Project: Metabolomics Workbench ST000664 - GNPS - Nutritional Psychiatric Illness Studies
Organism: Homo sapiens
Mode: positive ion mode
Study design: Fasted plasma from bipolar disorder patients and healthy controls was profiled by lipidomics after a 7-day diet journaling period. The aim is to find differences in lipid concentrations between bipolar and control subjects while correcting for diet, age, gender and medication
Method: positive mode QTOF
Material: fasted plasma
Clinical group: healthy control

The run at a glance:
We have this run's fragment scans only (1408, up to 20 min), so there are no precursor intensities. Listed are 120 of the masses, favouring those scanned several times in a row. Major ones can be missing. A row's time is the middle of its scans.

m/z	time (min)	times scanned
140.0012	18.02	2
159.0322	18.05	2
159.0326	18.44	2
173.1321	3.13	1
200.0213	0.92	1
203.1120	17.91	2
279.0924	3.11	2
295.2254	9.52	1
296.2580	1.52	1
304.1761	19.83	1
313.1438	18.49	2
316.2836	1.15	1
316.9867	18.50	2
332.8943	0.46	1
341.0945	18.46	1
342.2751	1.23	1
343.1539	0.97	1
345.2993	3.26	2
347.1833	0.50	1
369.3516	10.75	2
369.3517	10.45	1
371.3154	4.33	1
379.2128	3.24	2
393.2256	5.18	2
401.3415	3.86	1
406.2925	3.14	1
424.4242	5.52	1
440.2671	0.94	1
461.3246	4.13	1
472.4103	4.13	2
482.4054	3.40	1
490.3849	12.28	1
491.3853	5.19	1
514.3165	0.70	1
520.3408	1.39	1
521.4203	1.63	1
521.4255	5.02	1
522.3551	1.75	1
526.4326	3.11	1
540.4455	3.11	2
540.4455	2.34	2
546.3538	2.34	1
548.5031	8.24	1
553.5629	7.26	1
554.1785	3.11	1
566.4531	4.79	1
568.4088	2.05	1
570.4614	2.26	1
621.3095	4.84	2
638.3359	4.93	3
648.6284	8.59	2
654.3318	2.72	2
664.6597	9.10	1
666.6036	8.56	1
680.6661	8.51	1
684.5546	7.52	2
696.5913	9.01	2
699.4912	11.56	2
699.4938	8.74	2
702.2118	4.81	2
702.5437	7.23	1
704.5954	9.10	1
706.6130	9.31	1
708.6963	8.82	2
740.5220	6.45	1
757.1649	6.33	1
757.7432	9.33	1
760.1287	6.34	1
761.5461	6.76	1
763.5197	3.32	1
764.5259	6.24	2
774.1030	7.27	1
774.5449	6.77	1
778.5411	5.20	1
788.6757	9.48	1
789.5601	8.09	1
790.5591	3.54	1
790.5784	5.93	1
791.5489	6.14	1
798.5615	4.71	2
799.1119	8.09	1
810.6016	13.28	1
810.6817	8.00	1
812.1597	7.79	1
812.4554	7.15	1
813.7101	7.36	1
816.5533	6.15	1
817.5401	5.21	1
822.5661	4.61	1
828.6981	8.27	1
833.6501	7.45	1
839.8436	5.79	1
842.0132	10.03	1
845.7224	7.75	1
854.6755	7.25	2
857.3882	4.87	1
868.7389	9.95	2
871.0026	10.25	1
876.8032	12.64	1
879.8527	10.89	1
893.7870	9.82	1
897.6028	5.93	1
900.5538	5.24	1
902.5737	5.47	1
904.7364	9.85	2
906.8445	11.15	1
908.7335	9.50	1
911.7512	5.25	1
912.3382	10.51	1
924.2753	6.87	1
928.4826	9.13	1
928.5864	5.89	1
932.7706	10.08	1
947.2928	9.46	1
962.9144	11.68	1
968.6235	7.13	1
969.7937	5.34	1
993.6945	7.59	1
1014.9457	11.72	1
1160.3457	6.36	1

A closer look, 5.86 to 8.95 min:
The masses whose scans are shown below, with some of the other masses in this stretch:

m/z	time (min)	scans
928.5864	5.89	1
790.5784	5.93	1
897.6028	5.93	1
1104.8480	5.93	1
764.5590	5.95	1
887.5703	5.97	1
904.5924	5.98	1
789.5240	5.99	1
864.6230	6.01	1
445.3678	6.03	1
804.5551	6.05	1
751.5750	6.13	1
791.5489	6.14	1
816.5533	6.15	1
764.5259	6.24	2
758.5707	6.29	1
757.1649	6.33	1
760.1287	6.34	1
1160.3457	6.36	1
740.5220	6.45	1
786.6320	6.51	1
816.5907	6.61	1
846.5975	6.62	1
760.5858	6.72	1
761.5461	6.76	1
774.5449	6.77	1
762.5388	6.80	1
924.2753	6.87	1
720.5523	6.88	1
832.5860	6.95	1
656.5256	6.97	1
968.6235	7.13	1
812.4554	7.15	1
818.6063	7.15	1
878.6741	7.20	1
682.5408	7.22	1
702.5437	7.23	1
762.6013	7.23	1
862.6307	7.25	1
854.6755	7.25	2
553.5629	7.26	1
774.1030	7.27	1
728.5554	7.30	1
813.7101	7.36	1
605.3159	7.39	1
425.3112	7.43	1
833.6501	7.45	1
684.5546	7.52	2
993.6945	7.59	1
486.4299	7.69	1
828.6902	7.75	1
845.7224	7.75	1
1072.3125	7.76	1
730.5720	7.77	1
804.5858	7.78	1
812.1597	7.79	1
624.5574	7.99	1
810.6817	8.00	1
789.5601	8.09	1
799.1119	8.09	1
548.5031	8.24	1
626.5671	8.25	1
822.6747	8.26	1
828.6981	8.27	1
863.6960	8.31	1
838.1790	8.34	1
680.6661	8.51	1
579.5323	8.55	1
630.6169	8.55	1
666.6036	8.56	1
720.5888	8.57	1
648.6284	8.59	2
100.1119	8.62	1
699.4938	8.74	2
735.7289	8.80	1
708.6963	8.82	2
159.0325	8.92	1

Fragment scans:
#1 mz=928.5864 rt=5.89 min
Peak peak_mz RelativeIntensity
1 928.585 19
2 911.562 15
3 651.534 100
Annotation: Lipid: PI 40:6 (C49H83O13P, [M+NH4]+).
Fragment ions: 911.562 C49H84O13P+ loss of NH3; 928.585 C49H87NO13P+ (precursor)

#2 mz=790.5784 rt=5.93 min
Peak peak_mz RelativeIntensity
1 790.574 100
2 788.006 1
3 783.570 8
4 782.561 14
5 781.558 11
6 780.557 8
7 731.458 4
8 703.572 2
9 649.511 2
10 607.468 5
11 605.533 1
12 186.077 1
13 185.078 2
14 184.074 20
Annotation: ether phosphatidylcholine; PC O-38:7; C46H80NO7P; [M+H]+. Only the total of carbons and double bonds is known.
Fragment ions: 184.074 C5H15NO4P+; 607.468 C33H68O7P+; 790.574 C46H81NO7P+ (precursor)

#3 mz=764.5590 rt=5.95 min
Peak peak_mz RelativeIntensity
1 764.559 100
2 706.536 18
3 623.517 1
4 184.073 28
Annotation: ether phosphatidylcholine; PC O-36:6; C44H78NO7P; [M+H]+.
Fragment ions: 184.073 C5H15NO4P+; 623.517 C38H72O4P+; 764.559 C44H79NO7P+ (precursor)

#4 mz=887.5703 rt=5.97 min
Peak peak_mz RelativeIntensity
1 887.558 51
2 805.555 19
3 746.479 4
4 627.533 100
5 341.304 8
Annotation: Tentatively the lipid PI 38:4 (C47H83O13P, [M+H]+). (p = 0.59).
Fragment ions: 341.304 C21H41O3+; 627.533 C41H71O4+; 887.558 C47H84O13P+ (precursor)

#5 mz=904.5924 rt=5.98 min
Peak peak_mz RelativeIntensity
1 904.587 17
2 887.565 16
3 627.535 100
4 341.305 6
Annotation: Appears at about the same time as scan 4, and the two masses fit one molecule, C47H83O13P, as [M+H]+ there and [M+NH4]+ here. That would make the ion C47H87NO13P+.
Fragment ions: 341.305 C21H41O3+; 627.535 C41H71O4+; 887.565 C47H84O13P+ loss of NH3; 904.587 C47H87NO13P+ (precursor)

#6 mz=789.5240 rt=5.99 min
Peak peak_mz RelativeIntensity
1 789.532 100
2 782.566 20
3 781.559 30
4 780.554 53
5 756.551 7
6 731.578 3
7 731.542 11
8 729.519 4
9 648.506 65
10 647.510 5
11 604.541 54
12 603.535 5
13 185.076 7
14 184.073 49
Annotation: Tentative composition C45H75NO8P+. The selected precursor is its M+1 isotope peak. (p = 0.54)

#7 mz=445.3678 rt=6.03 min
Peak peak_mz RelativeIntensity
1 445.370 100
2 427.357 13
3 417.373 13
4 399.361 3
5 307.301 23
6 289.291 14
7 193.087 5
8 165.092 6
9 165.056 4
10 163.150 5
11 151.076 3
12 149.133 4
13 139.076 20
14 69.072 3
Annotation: The ion is C29H49O3+. (p = 0.98).
Fragment ions: 139.076 C8H11O2+; 149.133 C11H17+; 151.076 C9H11O2+; 165.092 C10H13O2+; 193.087 C11H13O3+; 289.291 C21H37+; 307.301 C21H39O+; 399.361 C28H47O+ loss of CH2O2; 417.373 C28H49O2+ loss of CO; 427.357 C29H47O2+ loss of H2O; 445.370 C29H49O3+ (precursor)

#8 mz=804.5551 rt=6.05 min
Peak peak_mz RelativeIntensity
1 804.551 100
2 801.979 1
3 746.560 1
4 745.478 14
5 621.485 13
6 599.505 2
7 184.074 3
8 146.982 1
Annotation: C44H80NNaO8P+; most likely C44H80NO8P as [M+Na]+. No structure assigned. (p = 0.91). Class: Glycerophospholipids.
Fragment ions: 146.982 C2H5NaO4P+; 745.478 C41H71NaO8P+ loss of C3H9N; 804.551 C44H80NNaO8P+ (precursor)

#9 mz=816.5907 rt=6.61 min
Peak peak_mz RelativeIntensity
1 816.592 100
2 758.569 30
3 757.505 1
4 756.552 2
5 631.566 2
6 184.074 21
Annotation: ether phosphatidylcholine; PC O-40:8; C48H82NO7P; [M+H]+.
Fragment ions: 184.074 C5H15NO4P+; 631.566 C41H75O4+; 816.592 C48H83NO7P+ (precursor)

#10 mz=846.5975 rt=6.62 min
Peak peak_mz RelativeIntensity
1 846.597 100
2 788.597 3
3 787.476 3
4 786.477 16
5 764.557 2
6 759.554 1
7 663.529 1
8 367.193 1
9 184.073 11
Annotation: Level 4: C49H85NO8P+.
Fragment ions: 184.073 C5H15NO4P+; 764.557 C44H79NO7P+ loss of C5H6O; 788.597 C47H83NO6P+ loss of C2H2O2; 846.597 C49H85NO8P+ (precursor)

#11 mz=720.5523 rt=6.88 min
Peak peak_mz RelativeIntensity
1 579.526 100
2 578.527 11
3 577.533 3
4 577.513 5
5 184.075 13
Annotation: The ion is C39H79NO8P+. (p = 1.00). Class: Glycerophospholipids.
Fragment ions: 184.075 C12H10NO+; 578.527 C33H73NO4P+

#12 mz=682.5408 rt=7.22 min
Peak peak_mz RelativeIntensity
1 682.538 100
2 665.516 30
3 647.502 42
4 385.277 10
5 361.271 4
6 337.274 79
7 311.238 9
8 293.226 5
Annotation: Level 3: DG 18:2_22:6 | C43H68O5 | [M+NH4]+.
Fragment ions: 293.226 C22H29+; 311.238 C22H31O+; 337.274 C21H37O3+; 385.277 C25H37O3+; 647.502 C43H67O4+ loss of H2O + NH3; 665.516 C43H69O5+ loss of NH3; 682.538 C43H72NO5+ (precursor)

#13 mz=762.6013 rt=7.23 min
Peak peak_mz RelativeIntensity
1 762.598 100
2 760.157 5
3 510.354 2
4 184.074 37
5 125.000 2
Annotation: Fragments are those of a phosphatidylcholine. Mass fits PC 34:0, C42H84NO8P, as [M+H]+.
Fragment ions: 125.000 C2H6O4P+; 184.074 C5H15NO4P+; 510.354 C25H53NO7P+; 762.598 C42H85NO8P+ (precursor)

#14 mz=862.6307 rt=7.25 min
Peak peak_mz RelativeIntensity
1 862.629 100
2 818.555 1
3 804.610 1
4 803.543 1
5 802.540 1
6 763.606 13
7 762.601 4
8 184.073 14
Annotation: Fragments are those of a phosphatidylcholine. Mass fits PC 42:6, C50H88NO8P, as [M+H]+. Only the total of carbons and double bonds is known.
Fragment ions: 184.073 C5H15NO4P+; 862.629 C50H89NO8P+ (precursor)

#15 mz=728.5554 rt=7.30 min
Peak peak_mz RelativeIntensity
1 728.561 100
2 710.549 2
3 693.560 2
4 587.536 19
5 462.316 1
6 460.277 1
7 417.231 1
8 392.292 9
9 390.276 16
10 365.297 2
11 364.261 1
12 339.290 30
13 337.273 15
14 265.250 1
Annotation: C41H79NO7P+; most likely C41H78NO7P as [M+H]+. No structure assigned. (p = 0.97). Class: Glycerophospholipids.
Fragment ions: 337.273 C21H37O3+; 339.290 C21H39O3+; 364.261 C18H39NO4P+; 390.276 C20H41NO4P+; 392.292 C20H43NO4P+; 710.549 C41H77NO6P+ loss of H2O; 728.561 C41H79NO7P+ (precursor)

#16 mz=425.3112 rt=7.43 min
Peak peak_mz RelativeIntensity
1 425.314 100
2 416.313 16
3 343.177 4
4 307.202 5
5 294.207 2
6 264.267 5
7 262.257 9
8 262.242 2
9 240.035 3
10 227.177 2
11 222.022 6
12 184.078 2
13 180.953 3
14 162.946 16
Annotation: No formula scored well. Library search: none.

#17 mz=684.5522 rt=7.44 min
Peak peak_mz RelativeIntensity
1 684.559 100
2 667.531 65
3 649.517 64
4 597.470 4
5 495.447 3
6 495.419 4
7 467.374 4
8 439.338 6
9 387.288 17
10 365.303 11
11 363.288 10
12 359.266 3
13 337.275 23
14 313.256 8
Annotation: diacylglycerol; DG 40:7; C43H70O5; [M+NH4]+.
Fragment ions: 337.275 C21H37O3+; 387.288 C25H39O3+; 467.374 C28H51O5+; 495.419 C34H55O2+; 649.517 C43H69O4+ loss of H2O + NH3; 667.531 C43H71O5+ loss of NH3; 684.559 C43H74NO5+ (precursor)

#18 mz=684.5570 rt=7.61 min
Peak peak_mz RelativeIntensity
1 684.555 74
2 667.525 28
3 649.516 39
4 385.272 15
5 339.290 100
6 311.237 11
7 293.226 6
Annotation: Lipid: DG 18:1_22:6 (C43H70O5, [M+NH4]+). Chain lengths come from the fragments; sn-positions and double-bond positions are open.
Fragment ions: 293.226 C22H29+; 311.237 C22H31O+; 339.290 C21H39O3+; 684.555 C43H74NO5+ (precursor)

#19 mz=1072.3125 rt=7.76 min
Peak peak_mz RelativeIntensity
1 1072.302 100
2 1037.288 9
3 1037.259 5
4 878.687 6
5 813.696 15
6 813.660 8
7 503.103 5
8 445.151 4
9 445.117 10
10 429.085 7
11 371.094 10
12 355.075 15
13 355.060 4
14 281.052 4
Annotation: Likely siloxane background ion. A better scan would help confirm this. (p = 0.92)

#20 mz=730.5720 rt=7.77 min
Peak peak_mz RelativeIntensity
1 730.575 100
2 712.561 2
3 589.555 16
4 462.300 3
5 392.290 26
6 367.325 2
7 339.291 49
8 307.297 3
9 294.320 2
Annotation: The ion is C41H81NO7P+. (p = 1.00). Class: Glycerophospholipids.
Fragment ions: 339.291 C21H39O3+; 462.300 C23H45NO6P+; 589.555 C39H73O3+; 730.575 C41H81NO7P+ (precursor)

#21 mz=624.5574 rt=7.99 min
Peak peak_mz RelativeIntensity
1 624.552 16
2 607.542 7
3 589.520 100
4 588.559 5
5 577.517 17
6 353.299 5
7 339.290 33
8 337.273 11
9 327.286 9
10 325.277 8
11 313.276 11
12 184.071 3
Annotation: DG 17:1_18:1, C38H70O5, [M+NH4]+; diacylglycerol by its class-specific fragments.
Fragment ions: 313.276 C19H37O3+; 337.273 C21H37O3+; 339.290 C21H39O3+; 577.517 C37H69O4+ loss of CH5NO; 589.520 C38H69O4+ loss of H2O + NH3; 624.552 C38H74NO5+ (precursor)

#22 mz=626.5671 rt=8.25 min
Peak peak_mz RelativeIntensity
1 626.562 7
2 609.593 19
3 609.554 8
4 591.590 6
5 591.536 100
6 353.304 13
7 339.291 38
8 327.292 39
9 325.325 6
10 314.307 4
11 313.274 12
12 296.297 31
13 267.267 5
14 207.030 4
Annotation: The ion is C38H76NO5+. (p = 1.00). Class: Glycerolipids.
Fragment ions: 296.297 C19H38NO+; 313.274 C19H37O3+; 314.307 C19H40NO2+; 327.292 C20H39O3+; 339.291 C21H39O3+; 353.304 C22H41O3+; 591.536 C38H71O4+ loss of H2O + NH3

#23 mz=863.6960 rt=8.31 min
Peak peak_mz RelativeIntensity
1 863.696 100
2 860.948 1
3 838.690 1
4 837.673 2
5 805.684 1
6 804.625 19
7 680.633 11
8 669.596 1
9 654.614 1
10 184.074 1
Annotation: C49H97N2NaO6P+; most likely C49H97N2O6P as [M+Na]+. No structure assigned. (p = 0.94). Class: Sphingolipids.
Fragment ions: 654.614 C42H81NNaO2+; 804.625 C46H88NNaO6P+ loss of C3H9N; 863.696 C49H97N2NaO6P+ (precursor)

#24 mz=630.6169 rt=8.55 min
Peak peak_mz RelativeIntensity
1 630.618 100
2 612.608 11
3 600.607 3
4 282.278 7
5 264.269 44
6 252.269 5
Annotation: The ion is C42H80NO2+. (p = 1.00). Class: Sphingolipids.
Fragment ions: 252.269 C17H34N+; 264.269 C18H34N+; 600.607 C41H78NO+ loss of CH2O; 612.608 C42H78NO+ loss of H2O; 630.618 C42H80NO2+ (precursor)

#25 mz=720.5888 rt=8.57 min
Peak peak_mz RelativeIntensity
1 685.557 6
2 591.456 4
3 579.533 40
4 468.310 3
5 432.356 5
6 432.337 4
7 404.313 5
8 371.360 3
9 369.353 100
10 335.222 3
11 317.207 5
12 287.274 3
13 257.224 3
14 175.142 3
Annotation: C47H78NO4+; most likely C47H74O4 as [M+NH4]+. No structure assigned. (p = 0.96). Class: Steroids and steroid derivatives.
Ranked candidates for C47H74O4 [M+NH4]+: 0.54 CCCCCC(O)C=CC1C(=O)C=CC1CC=CCCCC(=O)OC1CCC2(C)C(=CCC3C2CCC2(C)C(C(C)CCCC(C)C)CCC32)C1; 0.46 other
Fragment ions: 369.353 C27H45+; 579.533 C37H71O4+; 685.557 C47H73O3+ loss of H2O + NH3

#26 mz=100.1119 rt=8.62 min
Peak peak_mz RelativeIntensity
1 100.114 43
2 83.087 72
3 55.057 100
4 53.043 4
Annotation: The ion is C6H14N+.

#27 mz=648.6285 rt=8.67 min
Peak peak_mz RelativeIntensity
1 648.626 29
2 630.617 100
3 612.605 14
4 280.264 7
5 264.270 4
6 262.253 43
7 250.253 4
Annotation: C42H82NO3+; most likely C42H81NO3 as [M+H]+. No structure assigned. (p = 0.99). Class: Sphingolipids.
Fragment ions: 262.253 C18H32N+; 280.264 C18H34NO+; 630.617 C42H80NO2+ loss of H2O; 648.626 C42H82NO3+ (precursor)

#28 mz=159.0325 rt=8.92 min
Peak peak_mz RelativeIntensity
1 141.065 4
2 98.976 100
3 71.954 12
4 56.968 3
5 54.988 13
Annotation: Likely inorganic or metal-containing ion. (p = 0.80)

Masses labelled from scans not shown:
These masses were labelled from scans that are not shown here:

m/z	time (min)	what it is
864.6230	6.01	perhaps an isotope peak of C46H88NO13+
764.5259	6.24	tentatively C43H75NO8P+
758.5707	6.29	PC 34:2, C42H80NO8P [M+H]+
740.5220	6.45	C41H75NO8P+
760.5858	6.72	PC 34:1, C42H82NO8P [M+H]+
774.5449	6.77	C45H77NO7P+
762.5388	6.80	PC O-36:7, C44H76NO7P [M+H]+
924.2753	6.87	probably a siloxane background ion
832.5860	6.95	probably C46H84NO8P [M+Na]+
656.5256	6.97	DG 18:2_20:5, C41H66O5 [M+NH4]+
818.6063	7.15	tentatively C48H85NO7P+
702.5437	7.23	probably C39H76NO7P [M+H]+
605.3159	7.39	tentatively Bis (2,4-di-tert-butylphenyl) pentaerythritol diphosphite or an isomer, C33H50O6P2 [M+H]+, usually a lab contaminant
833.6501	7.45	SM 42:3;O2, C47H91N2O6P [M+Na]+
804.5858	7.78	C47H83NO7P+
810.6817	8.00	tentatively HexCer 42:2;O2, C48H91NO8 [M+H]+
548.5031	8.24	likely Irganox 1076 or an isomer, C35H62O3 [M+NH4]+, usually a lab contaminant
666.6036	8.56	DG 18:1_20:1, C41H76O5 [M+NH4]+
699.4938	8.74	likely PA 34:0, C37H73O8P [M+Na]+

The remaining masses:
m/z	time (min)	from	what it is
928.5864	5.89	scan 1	PI 40:6, C49H83O13P [M+NH4]+
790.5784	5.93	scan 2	PC O-38:7, C46H80NO7P [M+H]+
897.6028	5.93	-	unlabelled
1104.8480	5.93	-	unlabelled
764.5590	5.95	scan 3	PC O-36:6, C44H78NO7P [M+H]+
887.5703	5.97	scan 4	tentatively PI 38:4, C47H83O13P [M+H]+
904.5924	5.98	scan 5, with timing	probably [M+NH4]+ of the molecule that gives 887.5703 (tentatively PI 38:4)
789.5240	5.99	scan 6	perhaps an isotope peak of C45H75NO8P+
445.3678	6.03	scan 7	C29H49O3+
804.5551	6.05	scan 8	probably C44H80NO8P [M+Na]+
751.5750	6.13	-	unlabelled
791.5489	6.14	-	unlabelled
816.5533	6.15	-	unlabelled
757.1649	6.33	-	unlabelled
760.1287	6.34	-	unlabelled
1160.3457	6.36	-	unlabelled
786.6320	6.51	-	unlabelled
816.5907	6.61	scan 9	PC O-40:8, C48H82NO7P [M+H]+
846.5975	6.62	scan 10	C49H85NO8P+
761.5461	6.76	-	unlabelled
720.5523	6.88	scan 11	C39H79NO8P+
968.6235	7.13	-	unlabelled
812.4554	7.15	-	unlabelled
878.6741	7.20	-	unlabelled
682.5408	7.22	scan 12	DG 18:2_22:6, C43H68O5 [M+NH4]+
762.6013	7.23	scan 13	PC 34:0, C42H84NO8P [M+H]+
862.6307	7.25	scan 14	PC 42:6, C50H88NO8P [M+H]+
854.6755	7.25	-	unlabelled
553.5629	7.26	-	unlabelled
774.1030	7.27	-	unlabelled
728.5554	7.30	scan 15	probably C41H78NO7P [M+H]+
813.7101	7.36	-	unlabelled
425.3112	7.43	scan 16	unlabelled
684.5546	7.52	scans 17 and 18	DG 40:7, C43H70O5 [M+NH4]+
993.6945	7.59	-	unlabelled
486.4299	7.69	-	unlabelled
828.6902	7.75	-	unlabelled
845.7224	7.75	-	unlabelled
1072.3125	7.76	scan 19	probably a siloxane background ion
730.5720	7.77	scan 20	C41H81NO7P+
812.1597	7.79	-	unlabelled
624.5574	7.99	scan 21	DG 17:1_18:1, C38H70O5 [M+NH4]+
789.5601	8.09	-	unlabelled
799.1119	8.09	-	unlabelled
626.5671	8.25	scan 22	C38H76NO5+
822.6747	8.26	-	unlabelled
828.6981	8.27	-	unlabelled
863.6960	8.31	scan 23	probably C49H97N2O6P [M+Na]+
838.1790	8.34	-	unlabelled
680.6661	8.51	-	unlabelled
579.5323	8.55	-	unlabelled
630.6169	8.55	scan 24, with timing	probably [M+H-H2O]+ of the molecule that gives 648.6284 (C42H81NO3)
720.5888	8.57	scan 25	probably C47H74O4 [M+NH4]+
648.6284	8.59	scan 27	probably C42H81NO3 [M+H]+
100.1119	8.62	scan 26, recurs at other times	probably C6H14N+ (perhaps background, or a peak's tail)
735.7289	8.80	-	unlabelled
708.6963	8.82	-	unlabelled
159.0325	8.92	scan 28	probably an inorganic or metal-containing ion

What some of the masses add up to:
- At 5.97 min, 2 masses probably come from one molecule, tentatively PI 38:4 (C47H83O13P): 887.5703 [M+H]+ and 904.5924 [M+NH4]+.
- At 8.59 min, 2 masses probably come from one molecule, C42H81NO3: 648.6284 [M+H]+ and 630.6169 [M+H-H2O]+.